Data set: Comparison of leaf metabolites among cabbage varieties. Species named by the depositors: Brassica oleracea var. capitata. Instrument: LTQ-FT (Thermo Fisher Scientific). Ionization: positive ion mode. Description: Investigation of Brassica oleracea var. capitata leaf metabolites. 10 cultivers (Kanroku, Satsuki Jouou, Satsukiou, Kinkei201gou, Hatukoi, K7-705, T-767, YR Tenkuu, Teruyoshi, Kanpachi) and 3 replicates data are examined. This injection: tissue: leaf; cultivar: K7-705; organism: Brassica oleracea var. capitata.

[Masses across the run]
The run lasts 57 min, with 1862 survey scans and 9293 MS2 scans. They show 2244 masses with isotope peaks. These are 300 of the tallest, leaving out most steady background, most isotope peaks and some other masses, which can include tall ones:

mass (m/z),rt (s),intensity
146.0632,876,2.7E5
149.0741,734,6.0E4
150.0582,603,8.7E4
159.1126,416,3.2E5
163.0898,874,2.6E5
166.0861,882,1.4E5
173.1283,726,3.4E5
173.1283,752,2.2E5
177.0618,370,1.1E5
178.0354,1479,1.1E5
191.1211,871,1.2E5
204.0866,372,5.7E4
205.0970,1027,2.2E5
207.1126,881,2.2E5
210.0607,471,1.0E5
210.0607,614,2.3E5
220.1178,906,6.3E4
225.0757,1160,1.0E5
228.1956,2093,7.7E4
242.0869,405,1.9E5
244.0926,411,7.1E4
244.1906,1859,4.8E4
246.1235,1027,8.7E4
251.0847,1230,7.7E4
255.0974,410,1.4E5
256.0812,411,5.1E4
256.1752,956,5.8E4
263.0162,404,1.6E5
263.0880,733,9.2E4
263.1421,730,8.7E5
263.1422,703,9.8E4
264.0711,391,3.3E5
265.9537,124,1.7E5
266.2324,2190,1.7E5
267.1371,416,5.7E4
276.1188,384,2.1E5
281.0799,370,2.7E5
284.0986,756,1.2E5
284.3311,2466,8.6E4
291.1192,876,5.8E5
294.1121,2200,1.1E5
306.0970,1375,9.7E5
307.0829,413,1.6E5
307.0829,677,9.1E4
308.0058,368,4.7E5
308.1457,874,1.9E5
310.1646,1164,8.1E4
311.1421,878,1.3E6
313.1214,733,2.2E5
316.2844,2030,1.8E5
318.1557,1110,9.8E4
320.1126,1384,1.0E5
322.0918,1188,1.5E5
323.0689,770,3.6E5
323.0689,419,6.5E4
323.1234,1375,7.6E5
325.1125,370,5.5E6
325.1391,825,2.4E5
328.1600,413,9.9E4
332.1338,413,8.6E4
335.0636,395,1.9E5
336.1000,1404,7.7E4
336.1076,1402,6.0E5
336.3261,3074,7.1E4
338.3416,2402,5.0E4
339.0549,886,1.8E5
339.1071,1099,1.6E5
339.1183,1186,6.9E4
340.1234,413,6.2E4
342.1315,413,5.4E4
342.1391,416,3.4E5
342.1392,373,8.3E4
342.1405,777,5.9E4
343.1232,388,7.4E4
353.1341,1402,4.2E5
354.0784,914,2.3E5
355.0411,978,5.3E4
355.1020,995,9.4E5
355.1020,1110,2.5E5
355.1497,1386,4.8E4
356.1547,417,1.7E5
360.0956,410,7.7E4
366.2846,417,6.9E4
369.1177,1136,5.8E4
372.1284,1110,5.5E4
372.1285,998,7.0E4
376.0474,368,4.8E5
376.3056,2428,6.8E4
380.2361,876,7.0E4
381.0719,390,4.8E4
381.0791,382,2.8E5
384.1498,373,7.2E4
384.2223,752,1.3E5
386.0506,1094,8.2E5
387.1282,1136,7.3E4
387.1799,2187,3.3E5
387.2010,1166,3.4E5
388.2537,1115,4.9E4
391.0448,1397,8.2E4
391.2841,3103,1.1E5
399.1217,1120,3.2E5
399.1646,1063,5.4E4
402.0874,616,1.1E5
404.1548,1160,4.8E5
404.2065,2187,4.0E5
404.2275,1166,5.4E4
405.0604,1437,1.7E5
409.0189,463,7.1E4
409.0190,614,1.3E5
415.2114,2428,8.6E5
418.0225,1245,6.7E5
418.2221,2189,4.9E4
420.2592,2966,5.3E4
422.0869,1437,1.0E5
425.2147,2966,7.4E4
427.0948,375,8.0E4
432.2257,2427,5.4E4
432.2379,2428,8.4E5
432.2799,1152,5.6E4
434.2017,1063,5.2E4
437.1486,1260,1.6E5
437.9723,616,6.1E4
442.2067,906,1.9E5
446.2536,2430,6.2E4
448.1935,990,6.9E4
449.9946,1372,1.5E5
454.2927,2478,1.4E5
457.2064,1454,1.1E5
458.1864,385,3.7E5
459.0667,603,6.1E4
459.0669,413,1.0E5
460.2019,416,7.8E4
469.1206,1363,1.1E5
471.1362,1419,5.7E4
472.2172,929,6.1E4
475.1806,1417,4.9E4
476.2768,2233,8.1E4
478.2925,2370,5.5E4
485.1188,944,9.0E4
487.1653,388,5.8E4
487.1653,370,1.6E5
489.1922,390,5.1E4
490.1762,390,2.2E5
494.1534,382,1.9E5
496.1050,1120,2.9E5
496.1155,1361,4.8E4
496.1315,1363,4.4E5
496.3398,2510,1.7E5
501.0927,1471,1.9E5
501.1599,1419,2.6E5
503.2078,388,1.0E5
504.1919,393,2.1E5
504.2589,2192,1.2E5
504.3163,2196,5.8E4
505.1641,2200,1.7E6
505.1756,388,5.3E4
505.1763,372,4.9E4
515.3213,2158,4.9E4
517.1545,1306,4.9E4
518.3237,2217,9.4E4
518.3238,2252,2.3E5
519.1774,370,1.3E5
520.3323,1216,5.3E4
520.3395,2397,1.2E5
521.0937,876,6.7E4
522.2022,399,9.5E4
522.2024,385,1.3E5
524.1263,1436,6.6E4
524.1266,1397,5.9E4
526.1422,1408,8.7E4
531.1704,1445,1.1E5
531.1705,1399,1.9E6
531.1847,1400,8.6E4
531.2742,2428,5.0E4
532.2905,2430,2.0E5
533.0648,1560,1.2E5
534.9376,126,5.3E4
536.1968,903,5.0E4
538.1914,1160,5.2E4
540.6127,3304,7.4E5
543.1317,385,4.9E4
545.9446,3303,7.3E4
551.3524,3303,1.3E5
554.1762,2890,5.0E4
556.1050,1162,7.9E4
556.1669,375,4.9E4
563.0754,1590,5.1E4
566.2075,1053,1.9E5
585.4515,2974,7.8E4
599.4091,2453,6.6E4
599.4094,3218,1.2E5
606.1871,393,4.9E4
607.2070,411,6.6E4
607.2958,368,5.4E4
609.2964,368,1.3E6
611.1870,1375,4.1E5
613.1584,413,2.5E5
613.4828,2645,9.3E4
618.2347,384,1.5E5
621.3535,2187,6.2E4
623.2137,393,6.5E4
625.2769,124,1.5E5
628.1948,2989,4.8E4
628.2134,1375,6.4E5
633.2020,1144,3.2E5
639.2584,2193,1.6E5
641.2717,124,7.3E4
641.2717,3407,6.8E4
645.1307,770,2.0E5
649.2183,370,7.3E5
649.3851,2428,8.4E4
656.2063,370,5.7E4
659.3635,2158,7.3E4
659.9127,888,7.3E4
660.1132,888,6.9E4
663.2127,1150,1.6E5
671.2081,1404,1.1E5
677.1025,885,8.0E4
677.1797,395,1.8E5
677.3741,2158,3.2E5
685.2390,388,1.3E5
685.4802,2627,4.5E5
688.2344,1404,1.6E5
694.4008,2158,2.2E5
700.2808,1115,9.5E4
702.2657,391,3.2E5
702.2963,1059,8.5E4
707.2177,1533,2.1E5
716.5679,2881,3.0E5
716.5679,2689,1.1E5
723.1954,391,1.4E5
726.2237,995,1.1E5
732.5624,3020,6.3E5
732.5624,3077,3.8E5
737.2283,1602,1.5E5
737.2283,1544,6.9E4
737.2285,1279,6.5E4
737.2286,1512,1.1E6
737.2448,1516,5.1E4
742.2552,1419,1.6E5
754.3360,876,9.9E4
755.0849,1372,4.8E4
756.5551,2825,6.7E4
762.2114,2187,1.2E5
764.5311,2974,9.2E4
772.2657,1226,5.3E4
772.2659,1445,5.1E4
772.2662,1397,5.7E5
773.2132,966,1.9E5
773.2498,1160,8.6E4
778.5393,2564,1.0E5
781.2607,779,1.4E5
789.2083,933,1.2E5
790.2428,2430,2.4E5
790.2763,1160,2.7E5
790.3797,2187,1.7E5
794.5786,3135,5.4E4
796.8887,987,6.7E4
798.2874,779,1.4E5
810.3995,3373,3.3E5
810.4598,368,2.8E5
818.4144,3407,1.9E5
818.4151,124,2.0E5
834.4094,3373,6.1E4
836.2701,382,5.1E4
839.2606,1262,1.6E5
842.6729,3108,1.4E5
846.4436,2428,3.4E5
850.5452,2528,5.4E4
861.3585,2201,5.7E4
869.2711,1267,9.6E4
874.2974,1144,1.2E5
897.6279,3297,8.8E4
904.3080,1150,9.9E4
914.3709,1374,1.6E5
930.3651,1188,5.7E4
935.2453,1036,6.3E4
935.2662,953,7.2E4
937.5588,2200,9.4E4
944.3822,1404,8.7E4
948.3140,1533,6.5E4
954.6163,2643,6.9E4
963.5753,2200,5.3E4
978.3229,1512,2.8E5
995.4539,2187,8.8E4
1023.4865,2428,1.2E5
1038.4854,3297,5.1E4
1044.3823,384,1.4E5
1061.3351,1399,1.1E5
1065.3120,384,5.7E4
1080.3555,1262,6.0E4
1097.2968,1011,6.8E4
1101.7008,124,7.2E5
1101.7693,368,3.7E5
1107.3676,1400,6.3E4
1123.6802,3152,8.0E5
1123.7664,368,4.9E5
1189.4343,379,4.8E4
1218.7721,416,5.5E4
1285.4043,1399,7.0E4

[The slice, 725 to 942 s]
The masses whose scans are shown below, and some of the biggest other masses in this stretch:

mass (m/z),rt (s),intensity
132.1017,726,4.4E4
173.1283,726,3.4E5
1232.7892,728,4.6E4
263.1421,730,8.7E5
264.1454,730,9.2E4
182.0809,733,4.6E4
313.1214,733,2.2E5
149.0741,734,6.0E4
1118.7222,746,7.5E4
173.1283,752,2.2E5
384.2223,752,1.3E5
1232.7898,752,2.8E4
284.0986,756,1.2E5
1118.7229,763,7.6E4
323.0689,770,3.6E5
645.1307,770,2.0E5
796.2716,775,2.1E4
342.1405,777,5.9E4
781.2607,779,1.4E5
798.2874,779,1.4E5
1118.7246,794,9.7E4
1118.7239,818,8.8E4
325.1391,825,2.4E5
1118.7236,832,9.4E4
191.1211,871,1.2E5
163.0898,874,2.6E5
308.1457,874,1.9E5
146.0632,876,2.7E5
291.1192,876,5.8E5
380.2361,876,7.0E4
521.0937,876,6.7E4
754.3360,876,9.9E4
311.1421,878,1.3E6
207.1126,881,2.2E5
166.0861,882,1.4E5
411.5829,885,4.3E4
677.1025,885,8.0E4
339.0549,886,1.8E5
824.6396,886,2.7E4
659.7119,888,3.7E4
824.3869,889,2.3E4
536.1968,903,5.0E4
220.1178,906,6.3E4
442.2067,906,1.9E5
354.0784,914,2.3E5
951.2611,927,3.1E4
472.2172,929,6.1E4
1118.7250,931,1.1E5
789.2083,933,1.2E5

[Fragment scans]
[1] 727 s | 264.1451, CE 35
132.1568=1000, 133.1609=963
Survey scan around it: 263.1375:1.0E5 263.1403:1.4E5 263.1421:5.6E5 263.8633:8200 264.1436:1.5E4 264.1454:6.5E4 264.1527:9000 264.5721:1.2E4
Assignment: Tentative composition C11H22NO6+. A better scan would help confirm this. Some main peaks are unassigned, so the spectrum may be mixed.

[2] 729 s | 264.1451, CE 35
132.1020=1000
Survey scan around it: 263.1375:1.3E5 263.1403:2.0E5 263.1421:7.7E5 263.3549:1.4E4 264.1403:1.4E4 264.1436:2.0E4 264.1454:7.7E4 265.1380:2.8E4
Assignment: Tentative composition C11H22NO6+.
Fragment ions:
  132.1020 C6H14NO2+

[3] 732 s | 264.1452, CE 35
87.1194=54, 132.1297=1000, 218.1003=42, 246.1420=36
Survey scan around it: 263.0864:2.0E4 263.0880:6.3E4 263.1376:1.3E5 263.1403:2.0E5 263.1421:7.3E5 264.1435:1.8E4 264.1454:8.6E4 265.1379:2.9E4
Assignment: Tentative composition C11H22NO6+. A better scan would help confirm this. Some main peaks are unassigned, so the spectrum may be mixed.

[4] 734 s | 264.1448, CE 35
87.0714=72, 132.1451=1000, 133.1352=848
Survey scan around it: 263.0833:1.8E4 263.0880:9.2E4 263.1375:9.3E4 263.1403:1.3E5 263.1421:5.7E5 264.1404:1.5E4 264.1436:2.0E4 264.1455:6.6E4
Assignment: Tentative composition C11H22NO6+. A better scan would help confirm this. Some main peaks are unassigned, so the spectrum may be mixed.

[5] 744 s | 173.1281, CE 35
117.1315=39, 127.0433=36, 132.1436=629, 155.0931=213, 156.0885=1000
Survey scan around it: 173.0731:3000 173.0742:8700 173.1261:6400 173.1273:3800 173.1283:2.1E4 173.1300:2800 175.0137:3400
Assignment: Tentative composition C8H17N2O2+. A better scan would help confirm this. The spectrum may be mixed.

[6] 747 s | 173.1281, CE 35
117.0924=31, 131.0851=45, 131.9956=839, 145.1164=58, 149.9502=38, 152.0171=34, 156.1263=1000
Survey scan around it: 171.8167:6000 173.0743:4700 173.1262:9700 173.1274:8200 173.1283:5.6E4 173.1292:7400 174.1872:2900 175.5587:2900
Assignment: Tentative composition C8H17N2O2+. A better scan would help confirm this.

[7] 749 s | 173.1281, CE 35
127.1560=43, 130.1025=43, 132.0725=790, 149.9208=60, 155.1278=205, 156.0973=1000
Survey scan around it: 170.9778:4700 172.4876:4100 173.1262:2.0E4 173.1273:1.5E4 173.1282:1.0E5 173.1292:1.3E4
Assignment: The ion is C8H17N2O2+. A better scan would help confirm this. Some main peaks are unassigned, so the spectrum may be mixed.

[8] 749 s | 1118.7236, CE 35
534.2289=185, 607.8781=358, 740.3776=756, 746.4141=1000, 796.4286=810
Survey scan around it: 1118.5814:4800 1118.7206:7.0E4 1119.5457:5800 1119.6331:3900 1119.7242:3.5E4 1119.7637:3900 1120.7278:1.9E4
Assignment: Tentative composition C60H96N9O11+. Another ion of the same compound would help confirm this.

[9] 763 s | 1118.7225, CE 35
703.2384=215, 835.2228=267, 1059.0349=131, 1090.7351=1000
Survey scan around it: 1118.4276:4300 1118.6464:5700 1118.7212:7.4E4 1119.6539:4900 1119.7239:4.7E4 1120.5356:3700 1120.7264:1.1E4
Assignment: Tentative composition C60H96N9O11+. Another ion of the same compound would help confirm this.
Fragment ions:
  1090.7351 C59H96N9O10+ (loss of CO)

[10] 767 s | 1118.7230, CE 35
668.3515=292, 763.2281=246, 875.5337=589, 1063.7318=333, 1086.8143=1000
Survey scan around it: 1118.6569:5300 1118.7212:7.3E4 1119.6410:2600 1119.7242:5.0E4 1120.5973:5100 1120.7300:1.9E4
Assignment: Tentative composition C60H96N9O11+. Another ion of the same compound would help confirm this. Some main peaks are unassigned, so the spectrum may be mixed.

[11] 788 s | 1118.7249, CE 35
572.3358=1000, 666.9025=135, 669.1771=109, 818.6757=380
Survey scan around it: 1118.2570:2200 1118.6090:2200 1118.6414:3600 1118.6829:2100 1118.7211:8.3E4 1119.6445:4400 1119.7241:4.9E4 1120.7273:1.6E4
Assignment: Tentative composition C60H96N9O11+. Another ion of the same compound would help confirm this. Some main peaks are unassigned, so the spectrum may be mixed.

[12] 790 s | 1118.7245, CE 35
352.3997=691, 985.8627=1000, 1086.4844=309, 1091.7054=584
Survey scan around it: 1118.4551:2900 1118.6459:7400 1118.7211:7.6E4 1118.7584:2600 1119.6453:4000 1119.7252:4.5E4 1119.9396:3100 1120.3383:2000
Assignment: Tentative composition C60H96N9O11+. Another ion of the same compound would help confirm this. Some main peaks are unassigned, so the spectrum may be mixed.

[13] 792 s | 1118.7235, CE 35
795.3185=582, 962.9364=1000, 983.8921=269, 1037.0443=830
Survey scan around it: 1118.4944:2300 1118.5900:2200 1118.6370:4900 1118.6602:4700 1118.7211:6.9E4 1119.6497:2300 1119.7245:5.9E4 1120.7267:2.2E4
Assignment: Tentative composition C60H96N9O11+. Another ion of the same compound would help confirm this. Some main peaks are unassigned, so the spectrum may be mixed.

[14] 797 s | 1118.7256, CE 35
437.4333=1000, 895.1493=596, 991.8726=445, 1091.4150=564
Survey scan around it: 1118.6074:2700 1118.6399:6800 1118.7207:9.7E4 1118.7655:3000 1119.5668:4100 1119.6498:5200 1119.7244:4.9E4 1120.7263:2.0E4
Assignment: Tentative composition C60H96N9O11+. Another ion of the same compound would help confirm this. Some main peaks are unassigned, so the spectrum may be mixed.

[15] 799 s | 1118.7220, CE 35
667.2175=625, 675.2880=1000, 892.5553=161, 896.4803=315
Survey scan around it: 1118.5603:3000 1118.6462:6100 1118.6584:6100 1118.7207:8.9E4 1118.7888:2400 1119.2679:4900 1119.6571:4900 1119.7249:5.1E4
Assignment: Tentative composition C60H96N9O11+. Another ion of the same compound would help confirm this.
Fragment ions:
  896.4803 C44H66N9O11+

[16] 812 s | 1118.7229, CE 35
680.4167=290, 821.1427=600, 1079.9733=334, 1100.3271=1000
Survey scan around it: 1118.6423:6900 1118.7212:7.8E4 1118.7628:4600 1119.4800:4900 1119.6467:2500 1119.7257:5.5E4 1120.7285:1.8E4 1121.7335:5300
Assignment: Tentative composition C60H96N9O11+. Another ion of the same compound would help confirm this. Some main peaks are unassigned, so the spectrum may be mixed.

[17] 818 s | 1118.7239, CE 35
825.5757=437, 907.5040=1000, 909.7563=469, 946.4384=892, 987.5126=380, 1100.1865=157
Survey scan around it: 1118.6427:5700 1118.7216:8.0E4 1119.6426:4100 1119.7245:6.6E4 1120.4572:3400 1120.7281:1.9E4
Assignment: Tentative composition C60H96N9O11+. Another ion of the same compound would help confirm this.

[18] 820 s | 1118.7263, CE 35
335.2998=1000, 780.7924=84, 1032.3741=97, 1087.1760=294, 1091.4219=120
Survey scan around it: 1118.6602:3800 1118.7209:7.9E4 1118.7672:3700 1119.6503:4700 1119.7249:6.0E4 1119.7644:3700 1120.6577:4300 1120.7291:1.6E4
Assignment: Tentative composition C60H96N9O11+. Another ion of the same compound would help confirm this.
Fragment ions:
  335.2998 C16H39N4O3+

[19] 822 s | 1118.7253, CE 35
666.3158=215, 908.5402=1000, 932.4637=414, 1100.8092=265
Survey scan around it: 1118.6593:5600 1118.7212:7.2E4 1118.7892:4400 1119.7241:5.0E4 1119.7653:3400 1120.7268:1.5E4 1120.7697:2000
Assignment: [M+NH4]+ of C60H92N8O11; a weak lead is Aureobasidin A, CCC(C)C1NC(=O)C2CCCN2C(=O)C(Cc2ccccc2)N(C)C(=O)C(Cc2ccccc2)NC(=O)C(C(C)C)N(C)C(=O)C(C(C)CC)OC(=O)C(C(C)(C)O)N(C)C(=O)C(CC(C)C)NC(=O)C(C(C)C)N(C)C1=O or something close to it. Another ion of the same compound would help confirm this.

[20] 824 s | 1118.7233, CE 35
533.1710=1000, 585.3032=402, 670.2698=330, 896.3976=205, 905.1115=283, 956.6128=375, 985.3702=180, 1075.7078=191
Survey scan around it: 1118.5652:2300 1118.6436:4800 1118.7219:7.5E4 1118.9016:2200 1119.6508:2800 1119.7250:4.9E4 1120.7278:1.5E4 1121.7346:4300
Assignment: Tentative composition C60H96N9O11+. Another ion of the same compound would help confirm this. Some main peaks are unassigned, so the spectrum may be mixed.

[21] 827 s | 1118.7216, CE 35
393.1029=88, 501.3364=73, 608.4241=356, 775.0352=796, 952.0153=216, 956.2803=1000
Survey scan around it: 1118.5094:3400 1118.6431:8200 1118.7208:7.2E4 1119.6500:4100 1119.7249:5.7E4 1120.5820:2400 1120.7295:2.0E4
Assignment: Tentative composition C60H96N9O11+. Another ion of the same compound would help confirm this. Some main peaks are unassigned, so the spectrum may be mixed.

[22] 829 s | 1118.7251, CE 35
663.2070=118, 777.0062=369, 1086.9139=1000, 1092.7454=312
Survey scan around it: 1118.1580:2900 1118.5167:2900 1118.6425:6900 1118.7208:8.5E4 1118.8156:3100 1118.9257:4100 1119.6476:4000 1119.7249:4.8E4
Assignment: Tentative composition C60H96N9O11+. Another ion of the same compound would help confirm this. Some main peaks are unassigned, so the spectrum may be mixed.

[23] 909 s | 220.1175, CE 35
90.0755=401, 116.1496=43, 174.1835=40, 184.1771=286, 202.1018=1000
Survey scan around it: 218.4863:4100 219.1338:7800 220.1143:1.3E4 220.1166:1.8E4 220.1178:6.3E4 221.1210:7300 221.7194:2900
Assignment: The ion is C9H18NO5+. A better scan would help confirm this. Some main peaks are unassigned, so the spectrum may be mixed.

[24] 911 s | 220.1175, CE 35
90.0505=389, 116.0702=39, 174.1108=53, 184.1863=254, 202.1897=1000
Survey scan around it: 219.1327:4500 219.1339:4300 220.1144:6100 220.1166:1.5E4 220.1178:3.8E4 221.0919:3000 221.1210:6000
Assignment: Tentative composition C9H18NO5+. Some main peaks are unassigned, so the spectrum may be mixed.

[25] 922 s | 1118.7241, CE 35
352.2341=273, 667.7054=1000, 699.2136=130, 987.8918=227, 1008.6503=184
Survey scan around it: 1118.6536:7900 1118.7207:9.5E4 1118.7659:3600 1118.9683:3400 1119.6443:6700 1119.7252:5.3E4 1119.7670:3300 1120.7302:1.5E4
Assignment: The ion is C60H96N9O11+. Another ion of the same compound would help confirm this.

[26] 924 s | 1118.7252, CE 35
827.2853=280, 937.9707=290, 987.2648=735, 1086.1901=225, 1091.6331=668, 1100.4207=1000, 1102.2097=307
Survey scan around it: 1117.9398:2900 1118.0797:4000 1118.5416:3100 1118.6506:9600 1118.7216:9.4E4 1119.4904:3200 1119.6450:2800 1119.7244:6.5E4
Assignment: Tentative composition C60H96N9O11+. Another ion of the same compound would help confirm this. Some main peaks are unassigned, so the spectrum may be mixed.

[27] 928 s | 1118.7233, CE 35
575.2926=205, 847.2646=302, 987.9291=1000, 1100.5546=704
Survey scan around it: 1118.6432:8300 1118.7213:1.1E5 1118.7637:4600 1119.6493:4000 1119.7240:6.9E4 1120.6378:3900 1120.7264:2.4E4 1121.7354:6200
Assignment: Tentative composition C60H96N9O11+. Another ion of the same compound would help confirm this. Some main peaks are unassigned, so the spectrum may be mixed.

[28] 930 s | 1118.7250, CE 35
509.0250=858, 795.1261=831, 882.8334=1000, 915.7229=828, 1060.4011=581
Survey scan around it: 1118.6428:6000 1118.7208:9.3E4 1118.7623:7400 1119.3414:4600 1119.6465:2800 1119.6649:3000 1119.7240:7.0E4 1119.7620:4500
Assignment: Tentative composition C60H96N9O11+. Another ion of the same compound would help confirm this. Some main peaks are unassigned, so the spectrum may be mixed.

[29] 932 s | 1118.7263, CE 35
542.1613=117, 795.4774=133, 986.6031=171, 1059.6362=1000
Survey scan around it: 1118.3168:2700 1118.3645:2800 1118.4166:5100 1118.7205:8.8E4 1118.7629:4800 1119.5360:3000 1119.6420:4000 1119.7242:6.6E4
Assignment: Tentative composition C60H96N9O11+. Another ion of the same compound would help confirm this.

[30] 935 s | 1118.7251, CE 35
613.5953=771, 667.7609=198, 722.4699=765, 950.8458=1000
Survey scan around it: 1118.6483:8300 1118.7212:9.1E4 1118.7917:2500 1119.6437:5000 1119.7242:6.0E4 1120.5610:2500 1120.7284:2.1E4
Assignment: Tentative composition C60H96N9O11+. Another ion of the same compound would help confirm this.

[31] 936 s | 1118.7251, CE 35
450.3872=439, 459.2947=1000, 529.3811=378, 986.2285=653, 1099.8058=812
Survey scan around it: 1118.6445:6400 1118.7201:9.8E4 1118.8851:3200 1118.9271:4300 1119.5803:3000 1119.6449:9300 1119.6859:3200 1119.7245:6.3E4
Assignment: Tentative composition C60H96N9O11+. Another ion of the same compound would help confirm this. Some main peaks are unassigned, so the spectrum may be mixed.

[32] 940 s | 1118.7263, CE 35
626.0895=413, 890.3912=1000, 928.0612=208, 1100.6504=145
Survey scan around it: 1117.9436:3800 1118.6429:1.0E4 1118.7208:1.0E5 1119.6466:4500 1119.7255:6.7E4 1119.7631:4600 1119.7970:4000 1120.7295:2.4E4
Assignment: Tentative composition C60H96N9O11+. Another ion of the same compound would help confirm this. Some main peaks are unassigned, so the spectrum may be mixed.

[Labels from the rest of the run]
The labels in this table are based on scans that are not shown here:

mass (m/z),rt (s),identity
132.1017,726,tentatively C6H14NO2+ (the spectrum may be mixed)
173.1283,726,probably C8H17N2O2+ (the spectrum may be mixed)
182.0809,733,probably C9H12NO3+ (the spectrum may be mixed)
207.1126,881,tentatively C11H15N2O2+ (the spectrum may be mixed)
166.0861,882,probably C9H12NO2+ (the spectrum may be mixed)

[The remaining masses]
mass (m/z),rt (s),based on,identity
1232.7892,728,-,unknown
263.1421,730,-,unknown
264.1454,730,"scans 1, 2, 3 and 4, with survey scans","probably an isotope peak of 263.1421, and not the ion that its scan alone suggests"
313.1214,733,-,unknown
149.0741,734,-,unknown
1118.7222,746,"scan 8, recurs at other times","tentatively C60H96N9O11+ (perhaps background, or a peak's tail)"
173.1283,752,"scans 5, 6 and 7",tentatively C8H17N2O2+ (the spectrum may be mixed)
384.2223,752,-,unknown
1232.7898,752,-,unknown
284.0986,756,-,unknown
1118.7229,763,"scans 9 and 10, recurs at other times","tentatively C60H96N9O11+ (perhaps background, or a peak's tail)"
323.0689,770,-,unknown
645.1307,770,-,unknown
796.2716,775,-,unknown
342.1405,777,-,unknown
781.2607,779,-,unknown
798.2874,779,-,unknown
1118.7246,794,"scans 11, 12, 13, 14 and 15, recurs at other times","tentatively C60H96N9O11+ (the spectrum may be mixed) (perhaps background, or a peak's tail)"
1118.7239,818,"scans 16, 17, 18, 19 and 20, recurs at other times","tentatively Aureobasidin A or an isomer, C60H92N8O11 [M+NH4]+ (perhaps background, or a peak's tail)"
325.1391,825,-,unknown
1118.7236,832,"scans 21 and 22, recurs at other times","tentatively C60H96N9O11+ (the spectrum may be mixed) (perhaps background, or a peak's tail)"
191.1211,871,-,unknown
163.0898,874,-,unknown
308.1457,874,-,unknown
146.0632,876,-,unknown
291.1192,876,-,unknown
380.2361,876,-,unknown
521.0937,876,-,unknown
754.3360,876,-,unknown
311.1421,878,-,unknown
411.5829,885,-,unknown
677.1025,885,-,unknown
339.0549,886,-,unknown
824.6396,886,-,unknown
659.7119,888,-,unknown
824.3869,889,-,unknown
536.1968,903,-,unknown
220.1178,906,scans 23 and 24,probably C9H18NO5+ (the spectrum may be mixed)
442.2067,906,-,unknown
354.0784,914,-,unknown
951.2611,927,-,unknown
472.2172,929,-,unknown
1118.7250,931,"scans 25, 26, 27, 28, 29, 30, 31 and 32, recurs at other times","probably C60H96N9O11+ (perhaps background, or a peak's tail)"
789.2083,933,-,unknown